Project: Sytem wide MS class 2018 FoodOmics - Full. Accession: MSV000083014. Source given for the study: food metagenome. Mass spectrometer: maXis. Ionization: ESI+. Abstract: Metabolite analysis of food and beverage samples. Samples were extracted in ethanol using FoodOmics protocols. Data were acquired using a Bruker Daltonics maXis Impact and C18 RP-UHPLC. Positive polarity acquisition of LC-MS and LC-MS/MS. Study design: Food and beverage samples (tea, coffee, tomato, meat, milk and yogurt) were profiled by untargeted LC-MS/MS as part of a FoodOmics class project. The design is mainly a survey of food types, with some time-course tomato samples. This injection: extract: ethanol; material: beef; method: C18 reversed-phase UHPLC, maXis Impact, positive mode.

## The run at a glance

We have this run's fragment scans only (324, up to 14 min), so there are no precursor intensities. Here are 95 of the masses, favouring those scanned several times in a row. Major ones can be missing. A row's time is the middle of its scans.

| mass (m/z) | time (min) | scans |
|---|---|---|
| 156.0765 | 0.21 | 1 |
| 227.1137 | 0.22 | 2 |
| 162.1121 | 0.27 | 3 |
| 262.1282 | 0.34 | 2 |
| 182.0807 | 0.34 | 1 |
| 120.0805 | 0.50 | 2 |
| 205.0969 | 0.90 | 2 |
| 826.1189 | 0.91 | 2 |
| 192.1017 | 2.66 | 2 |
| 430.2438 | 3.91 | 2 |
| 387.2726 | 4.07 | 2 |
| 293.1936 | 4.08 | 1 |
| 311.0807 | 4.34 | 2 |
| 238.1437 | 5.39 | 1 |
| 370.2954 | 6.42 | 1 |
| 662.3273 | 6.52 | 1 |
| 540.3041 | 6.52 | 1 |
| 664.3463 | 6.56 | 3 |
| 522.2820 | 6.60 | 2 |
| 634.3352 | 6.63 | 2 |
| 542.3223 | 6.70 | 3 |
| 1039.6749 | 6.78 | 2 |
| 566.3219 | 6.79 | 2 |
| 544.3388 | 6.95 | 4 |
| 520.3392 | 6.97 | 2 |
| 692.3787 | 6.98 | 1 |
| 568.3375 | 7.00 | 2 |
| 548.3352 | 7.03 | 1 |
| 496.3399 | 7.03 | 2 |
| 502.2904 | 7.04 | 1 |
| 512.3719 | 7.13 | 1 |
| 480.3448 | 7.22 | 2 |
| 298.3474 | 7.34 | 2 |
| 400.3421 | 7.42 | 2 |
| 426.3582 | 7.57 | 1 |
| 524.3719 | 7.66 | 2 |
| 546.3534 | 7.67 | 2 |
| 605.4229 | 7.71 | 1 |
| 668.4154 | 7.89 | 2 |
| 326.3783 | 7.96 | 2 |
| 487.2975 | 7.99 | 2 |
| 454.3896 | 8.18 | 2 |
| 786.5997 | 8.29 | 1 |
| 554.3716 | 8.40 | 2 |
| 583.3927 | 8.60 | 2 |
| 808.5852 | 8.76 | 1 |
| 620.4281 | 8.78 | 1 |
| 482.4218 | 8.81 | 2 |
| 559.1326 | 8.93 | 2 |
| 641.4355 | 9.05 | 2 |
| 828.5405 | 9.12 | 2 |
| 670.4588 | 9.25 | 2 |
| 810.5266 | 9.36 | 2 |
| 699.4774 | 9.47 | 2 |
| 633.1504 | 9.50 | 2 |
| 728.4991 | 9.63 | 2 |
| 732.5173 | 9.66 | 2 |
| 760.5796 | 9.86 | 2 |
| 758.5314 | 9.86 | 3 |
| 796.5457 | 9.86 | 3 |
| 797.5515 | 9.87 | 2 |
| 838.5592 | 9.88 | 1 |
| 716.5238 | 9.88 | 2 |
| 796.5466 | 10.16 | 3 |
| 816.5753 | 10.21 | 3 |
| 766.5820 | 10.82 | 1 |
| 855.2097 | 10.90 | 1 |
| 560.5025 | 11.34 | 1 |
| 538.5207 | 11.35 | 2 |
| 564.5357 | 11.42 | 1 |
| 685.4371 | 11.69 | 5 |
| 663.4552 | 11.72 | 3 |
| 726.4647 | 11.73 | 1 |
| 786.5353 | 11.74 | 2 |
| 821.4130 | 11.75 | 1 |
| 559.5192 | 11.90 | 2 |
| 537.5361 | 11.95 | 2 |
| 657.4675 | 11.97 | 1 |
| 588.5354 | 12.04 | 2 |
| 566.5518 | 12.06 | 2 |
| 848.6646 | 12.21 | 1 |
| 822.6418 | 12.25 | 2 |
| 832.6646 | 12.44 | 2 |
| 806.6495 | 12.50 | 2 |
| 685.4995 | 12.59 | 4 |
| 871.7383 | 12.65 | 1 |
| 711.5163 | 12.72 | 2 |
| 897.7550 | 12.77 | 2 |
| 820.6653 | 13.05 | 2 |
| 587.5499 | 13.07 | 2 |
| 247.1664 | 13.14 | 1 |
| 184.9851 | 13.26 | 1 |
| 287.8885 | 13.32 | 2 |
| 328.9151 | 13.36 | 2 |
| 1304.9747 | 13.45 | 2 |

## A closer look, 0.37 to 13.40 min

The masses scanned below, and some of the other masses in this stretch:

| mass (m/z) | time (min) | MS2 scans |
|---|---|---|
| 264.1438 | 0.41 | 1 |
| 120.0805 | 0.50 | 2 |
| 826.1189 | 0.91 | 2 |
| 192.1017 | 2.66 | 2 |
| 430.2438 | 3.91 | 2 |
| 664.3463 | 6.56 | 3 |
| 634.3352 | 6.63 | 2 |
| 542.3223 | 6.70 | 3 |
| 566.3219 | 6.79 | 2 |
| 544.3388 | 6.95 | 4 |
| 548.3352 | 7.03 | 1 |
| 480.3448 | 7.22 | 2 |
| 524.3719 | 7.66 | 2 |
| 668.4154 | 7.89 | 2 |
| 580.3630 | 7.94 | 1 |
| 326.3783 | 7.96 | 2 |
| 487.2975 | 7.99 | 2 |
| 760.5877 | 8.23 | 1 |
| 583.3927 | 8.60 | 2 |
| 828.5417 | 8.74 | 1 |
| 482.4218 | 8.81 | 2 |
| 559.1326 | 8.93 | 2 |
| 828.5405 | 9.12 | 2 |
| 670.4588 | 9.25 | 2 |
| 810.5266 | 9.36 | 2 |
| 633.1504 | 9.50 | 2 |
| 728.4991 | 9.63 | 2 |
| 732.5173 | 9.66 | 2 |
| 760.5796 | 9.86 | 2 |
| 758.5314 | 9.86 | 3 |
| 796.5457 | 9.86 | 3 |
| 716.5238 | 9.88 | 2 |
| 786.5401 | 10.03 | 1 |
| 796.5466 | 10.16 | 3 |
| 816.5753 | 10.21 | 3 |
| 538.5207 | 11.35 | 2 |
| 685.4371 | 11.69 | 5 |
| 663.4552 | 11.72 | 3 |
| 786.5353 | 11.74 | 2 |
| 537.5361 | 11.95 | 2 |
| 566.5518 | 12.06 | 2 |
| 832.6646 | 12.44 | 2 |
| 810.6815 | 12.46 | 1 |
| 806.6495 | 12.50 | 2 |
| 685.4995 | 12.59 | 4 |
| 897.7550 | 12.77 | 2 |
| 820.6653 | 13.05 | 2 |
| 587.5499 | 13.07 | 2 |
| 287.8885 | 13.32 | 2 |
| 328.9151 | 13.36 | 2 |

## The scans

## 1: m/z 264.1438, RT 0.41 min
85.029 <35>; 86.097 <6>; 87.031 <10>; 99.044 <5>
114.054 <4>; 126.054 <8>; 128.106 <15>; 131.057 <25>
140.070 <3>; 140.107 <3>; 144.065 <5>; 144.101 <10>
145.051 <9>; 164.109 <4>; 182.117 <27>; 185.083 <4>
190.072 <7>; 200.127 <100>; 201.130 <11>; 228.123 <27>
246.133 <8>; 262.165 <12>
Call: Ion C11H22NO6+, likely [M+H]+ of C11H21NO6; structure open. Estimated probability 0.97.
Possible structures for C11H21NO6 [M+H]+ (probability): CC(C)CC(NCC(=O)C(O)C(O)CO)C(=O)O 0.19; CC(C)CC(NCC1(O)OCC(O)C1O)C(=O)O (in silico) 0.16; something else 0.65
Peak assignments: 85.029 C4H5O2+ (C7H17NO4 lost); 86.097 C5H12N+ (C6H10O6 lost); 99.044 C5H7O2+ (C6H15NO4 lost); 126.054 C6H8NO2+; 128.106 C7H14NO+ (C4H8O5 lost); 144.065 C6H10NO3+ (C5H12O3 lost); 144.101 C7H14NO2+ (C4H8O4 lost); 182.117 C10H16NO2+; 190.072 C7H12NO5+ (C4H10O lost); 200.127 C10H18NO3+ (CH2O2 + H2O lost); 228.123 C11H18NO4+ (2 H2O lost); 246.133 C11H20NO5+ (H2O lost)

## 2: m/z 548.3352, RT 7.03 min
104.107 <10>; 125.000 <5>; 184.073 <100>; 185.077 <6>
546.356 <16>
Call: Tentative composition C27H51NO8P+.
Peak assignments: 104.107 C5H14NO+; 125.000 C2H6O4P+; 184.073 C5H15NO4P+

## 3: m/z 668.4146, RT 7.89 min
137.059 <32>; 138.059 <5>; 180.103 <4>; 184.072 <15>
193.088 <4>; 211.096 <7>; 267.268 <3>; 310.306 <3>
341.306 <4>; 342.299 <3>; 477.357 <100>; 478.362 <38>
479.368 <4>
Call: Formula candidates: C32H63NO11P+ 0.29; C39H58NO8+ 0.10.

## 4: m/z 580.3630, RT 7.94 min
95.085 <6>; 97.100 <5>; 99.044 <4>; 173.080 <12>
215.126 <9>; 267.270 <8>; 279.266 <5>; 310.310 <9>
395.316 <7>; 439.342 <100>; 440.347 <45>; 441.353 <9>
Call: Tentatively the lipid PE 23:1;O (C28H54NO9P, [M+H]+). Estimated probability 0.84.
Peak assignments: 95.085 C7H11+; 97.100 C7H13+; 99.044 C5H7O2+; 173.080 C8H13O4+; 279.266 C19H35O+; 310.310 C20H40NO+; 395.316 C24H43O4+ (C4H12NO5P lost); 439.342 C26H47O5+ (C2H8NO4P lost); 441.353 C26H49O5+ (C2H6NO4P lost)

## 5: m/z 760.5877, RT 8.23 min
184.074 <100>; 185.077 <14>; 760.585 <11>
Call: Ion C42H83NO8P+, likely [M+H]+ of C42H82NO8P; structure open. This scan alone may not settle the call. Estimated probability 0.73.
Peak assignments: 184.074 C5H15NO4P+; 760.585 C42H83NO8P+ precursor

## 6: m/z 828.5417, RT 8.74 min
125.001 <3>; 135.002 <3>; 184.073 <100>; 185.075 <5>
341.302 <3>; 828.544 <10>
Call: Tentatively CCCCCC=CCC1C(=CC2OC2CCCC(=O)OC(COC(=O)CCCCCCCCCCCCCCC)COP(=O)([O-])OCC[N+](C)(C)C)C(=O)CC1O or a related isomer (C44H78NO11P, [M+H]+). Estimated probability 0.50.
Possible structures for C44H78NO11P [M+H]+ (probability): CCCCCC=CCC1C(=CC2OC2CCCC(=O)OC(COC(=O)CCCCCCCCCCCCCCC)COP(=O)([O-])OCC[N+](C)(C)C)C(=O)CC1O 0.41; CCCCCCC=CCCCCCCCC(=O)OCC(COP(=O)([O-])OCC[N+](C)(C)C)OC(=O)CCCC=CCC1C(=O)CC(O)C1C=CC(O)CCCCC 0.03; something else 0.56
Peak assignments: 184.073 C5H15NO4P+; 828.544 C44H79NO11P+ precursor

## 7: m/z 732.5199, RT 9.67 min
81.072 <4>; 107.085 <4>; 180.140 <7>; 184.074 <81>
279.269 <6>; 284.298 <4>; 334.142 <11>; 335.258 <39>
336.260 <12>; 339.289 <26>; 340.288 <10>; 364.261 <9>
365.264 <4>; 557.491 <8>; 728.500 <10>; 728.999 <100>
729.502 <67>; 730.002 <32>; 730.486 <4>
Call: Tentative composition C39H75NO9P+. This scan alone may not settle the call. Much of the strong signal is not assigned to this ion.

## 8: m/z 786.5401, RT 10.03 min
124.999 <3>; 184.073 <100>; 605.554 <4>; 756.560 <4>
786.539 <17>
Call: Tentative composition C46H77NO7P+. This scan alone may not settle the call. Estimated probability 0.53.
Peak assignments: 184.073 C5H15NO4P+; 786.539 C46H77NO7P+ precursor

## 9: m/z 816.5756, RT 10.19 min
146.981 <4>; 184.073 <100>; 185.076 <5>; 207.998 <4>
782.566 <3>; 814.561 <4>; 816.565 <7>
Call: Tentative composition C44H83NO10P+. Estimated probability 0.81.
Peak assignments: 184.073 C5H15NO4P+

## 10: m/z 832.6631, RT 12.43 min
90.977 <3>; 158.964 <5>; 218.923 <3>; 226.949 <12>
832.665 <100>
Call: Ion formula C48H91NNaO8+; adduct and structure open. This ion alone may not settle the call.

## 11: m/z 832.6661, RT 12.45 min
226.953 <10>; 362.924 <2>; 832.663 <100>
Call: Ion formula C48H91NNaO8+; adduct and structure open. This ion alone may not settle the call.

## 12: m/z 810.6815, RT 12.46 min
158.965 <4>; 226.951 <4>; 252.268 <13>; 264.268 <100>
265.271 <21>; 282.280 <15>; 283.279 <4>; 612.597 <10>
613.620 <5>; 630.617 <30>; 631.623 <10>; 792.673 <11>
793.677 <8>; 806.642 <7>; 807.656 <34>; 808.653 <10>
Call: Fragments are those of a hexosylceramide. Mass fits HexCer 18:1;O2/24:1, C48H91NO8, as [M+H]+.
Peak assignments: 252.268 C17H34N+; 264.268 C18H34N+; 282.280 C18H36NO+; 630.617 C42H80NO2+ (C6H12O6 lost); 792.673 C48H90NO7+ (H2O lost)

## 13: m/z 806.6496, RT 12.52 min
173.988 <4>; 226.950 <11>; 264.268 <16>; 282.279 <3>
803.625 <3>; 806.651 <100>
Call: Tentatively the lipid HexCer 42:4;O2 (C48H87NO8, [M+H]+). Estimated probability 0.52.
Peak assignments: 264.268 C18H34N+; 282.279 C18H36NO+; 806.651 C48H88NO8+ precursor

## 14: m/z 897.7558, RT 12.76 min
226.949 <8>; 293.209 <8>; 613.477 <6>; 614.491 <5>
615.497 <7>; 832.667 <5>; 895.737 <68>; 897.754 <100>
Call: Ion formula C55H102NaO7+; adduct and structure open.

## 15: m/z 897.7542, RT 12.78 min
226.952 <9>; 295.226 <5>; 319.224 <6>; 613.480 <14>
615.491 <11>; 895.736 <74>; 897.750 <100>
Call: Ion formula C55H102NaO7+; adduct and structure open.

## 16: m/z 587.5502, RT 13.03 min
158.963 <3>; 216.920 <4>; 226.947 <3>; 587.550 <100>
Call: Reads as inorganic or metal-containing ion. This scan alone may not settle the call. Estimated probability 0.78.

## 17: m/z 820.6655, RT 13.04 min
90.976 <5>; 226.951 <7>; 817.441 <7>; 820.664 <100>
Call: Tentative composition C49H90NO8+. This scan alone may not settle the call.

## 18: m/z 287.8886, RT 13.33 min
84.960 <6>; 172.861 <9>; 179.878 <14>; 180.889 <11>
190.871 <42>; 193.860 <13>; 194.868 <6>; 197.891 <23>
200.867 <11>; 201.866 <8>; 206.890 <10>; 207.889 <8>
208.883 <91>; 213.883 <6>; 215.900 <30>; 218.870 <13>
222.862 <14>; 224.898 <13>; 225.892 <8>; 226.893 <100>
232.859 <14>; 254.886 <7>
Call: Reads as inorganic or metal-containing ion. Estimated probability 0.80.

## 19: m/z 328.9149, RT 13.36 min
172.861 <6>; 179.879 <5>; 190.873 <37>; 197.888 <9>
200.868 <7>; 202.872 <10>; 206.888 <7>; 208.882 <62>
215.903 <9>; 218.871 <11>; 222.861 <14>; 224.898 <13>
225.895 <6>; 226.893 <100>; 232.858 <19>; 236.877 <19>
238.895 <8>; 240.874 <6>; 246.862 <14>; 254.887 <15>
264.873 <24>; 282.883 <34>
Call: Reads as inorganic or metal-containing ion. Estimated probability 0.80.

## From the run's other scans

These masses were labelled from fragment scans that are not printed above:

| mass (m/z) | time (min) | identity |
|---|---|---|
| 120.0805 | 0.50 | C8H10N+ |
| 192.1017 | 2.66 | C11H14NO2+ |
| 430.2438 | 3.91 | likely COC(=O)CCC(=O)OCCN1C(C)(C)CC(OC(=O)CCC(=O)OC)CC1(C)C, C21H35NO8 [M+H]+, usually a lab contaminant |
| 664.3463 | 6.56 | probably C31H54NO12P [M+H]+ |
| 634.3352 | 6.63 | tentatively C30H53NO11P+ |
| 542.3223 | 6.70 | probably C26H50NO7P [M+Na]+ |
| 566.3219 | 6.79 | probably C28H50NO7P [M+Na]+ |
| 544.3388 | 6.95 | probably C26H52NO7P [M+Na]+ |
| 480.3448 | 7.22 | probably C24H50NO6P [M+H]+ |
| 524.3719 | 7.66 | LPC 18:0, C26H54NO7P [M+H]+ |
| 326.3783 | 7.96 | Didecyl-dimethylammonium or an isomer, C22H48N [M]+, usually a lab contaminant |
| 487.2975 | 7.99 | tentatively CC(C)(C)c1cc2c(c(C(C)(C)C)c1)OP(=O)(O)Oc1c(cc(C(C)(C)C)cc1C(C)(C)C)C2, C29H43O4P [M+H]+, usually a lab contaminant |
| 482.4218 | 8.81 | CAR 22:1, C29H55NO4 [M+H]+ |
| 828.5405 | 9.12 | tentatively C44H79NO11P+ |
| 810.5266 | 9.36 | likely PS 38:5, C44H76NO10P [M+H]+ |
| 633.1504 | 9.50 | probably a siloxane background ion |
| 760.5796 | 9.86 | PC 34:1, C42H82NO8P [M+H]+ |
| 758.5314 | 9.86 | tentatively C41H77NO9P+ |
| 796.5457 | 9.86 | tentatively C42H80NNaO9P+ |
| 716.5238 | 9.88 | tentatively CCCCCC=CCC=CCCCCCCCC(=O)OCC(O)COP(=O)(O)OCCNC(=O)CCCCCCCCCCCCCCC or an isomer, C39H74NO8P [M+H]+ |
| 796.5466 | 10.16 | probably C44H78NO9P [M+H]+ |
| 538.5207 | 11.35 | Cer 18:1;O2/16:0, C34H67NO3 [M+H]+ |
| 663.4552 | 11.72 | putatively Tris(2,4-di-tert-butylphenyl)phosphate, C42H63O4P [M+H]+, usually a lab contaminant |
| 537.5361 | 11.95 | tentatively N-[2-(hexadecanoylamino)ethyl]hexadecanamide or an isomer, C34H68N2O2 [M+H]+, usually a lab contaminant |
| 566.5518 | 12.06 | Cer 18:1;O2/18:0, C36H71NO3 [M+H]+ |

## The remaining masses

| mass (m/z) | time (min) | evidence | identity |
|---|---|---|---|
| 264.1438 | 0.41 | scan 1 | probably C11H21NO6 [M+H]+ |
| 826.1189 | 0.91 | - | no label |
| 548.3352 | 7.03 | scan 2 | tentatively C27H51NO8P+ |
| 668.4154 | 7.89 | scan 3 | no label |
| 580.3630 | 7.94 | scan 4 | tentatively PE 23:1;O, C28H54NO9P [M+H]+ |
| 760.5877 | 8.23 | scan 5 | probably C42H82NO8P [M+H]+ |
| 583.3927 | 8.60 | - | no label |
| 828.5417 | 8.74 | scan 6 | tentatively CCCCCC=CCC1C(=CC2OC2CCCC(=O)OC(COC(=O)CCCCCCCCCCCCCCC)COP(=O)([O-])OCC[N+](C)(C)C)C(=O)CC1O or an isomer, C44H78NO11P [M+H]+ |
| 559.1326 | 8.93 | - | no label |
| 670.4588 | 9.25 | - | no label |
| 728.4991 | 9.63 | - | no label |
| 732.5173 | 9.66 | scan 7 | tentatively C39H75NO9P+ (the spectrum may be mixed) |
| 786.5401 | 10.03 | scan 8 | tentatively C46H77NO7P+ |
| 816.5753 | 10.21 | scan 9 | tentatively C44H83NO10P+ |
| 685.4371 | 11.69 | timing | probably [M+Na]+ of the molecule that gives 663.4552 (putatively Tris(2,4-di-tert-butylphenyl)phosphate), usually a lab contaminant |
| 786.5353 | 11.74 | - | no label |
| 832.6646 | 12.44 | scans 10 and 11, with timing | probably [M+Na]+ of the molecule that gives 810.6815 (HexCer 18:1;O2/24:1) |
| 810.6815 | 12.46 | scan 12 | HexCer 18:1;O2/24:1, C48H91NO8 [M+H]+ |
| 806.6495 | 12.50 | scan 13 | tentatively HexCer 42:4;O2, C48H87NO8 [M+H]+ |
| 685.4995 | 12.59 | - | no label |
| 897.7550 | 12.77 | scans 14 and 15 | probably C55H102NaO7+ |
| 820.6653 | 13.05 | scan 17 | tentatively C49H90NO8+ |
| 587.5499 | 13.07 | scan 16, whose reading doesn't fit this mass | no label |
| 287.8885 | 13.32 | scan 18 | probably an inorganic or metal-containing ion |
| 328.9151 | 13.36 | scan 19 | probably an inorganic or metal-containing ion |

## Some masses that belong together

- At 11.72 min, 2 masses probably come from one molecule, putatively Tris(2,4-di-tert-butylphenyl)phosphate (C42H63O4P), usually a lab contaminant: 663.4552 [M+H]+ and 685.4371 [M+Na]+.
- At 12.46 min, 2 masses probably come from one molecule, HexCer 18:1;O2/24:1 (C48H91NO8): 810.6815 [M+H]+ and 832.6646 [M+Na]+.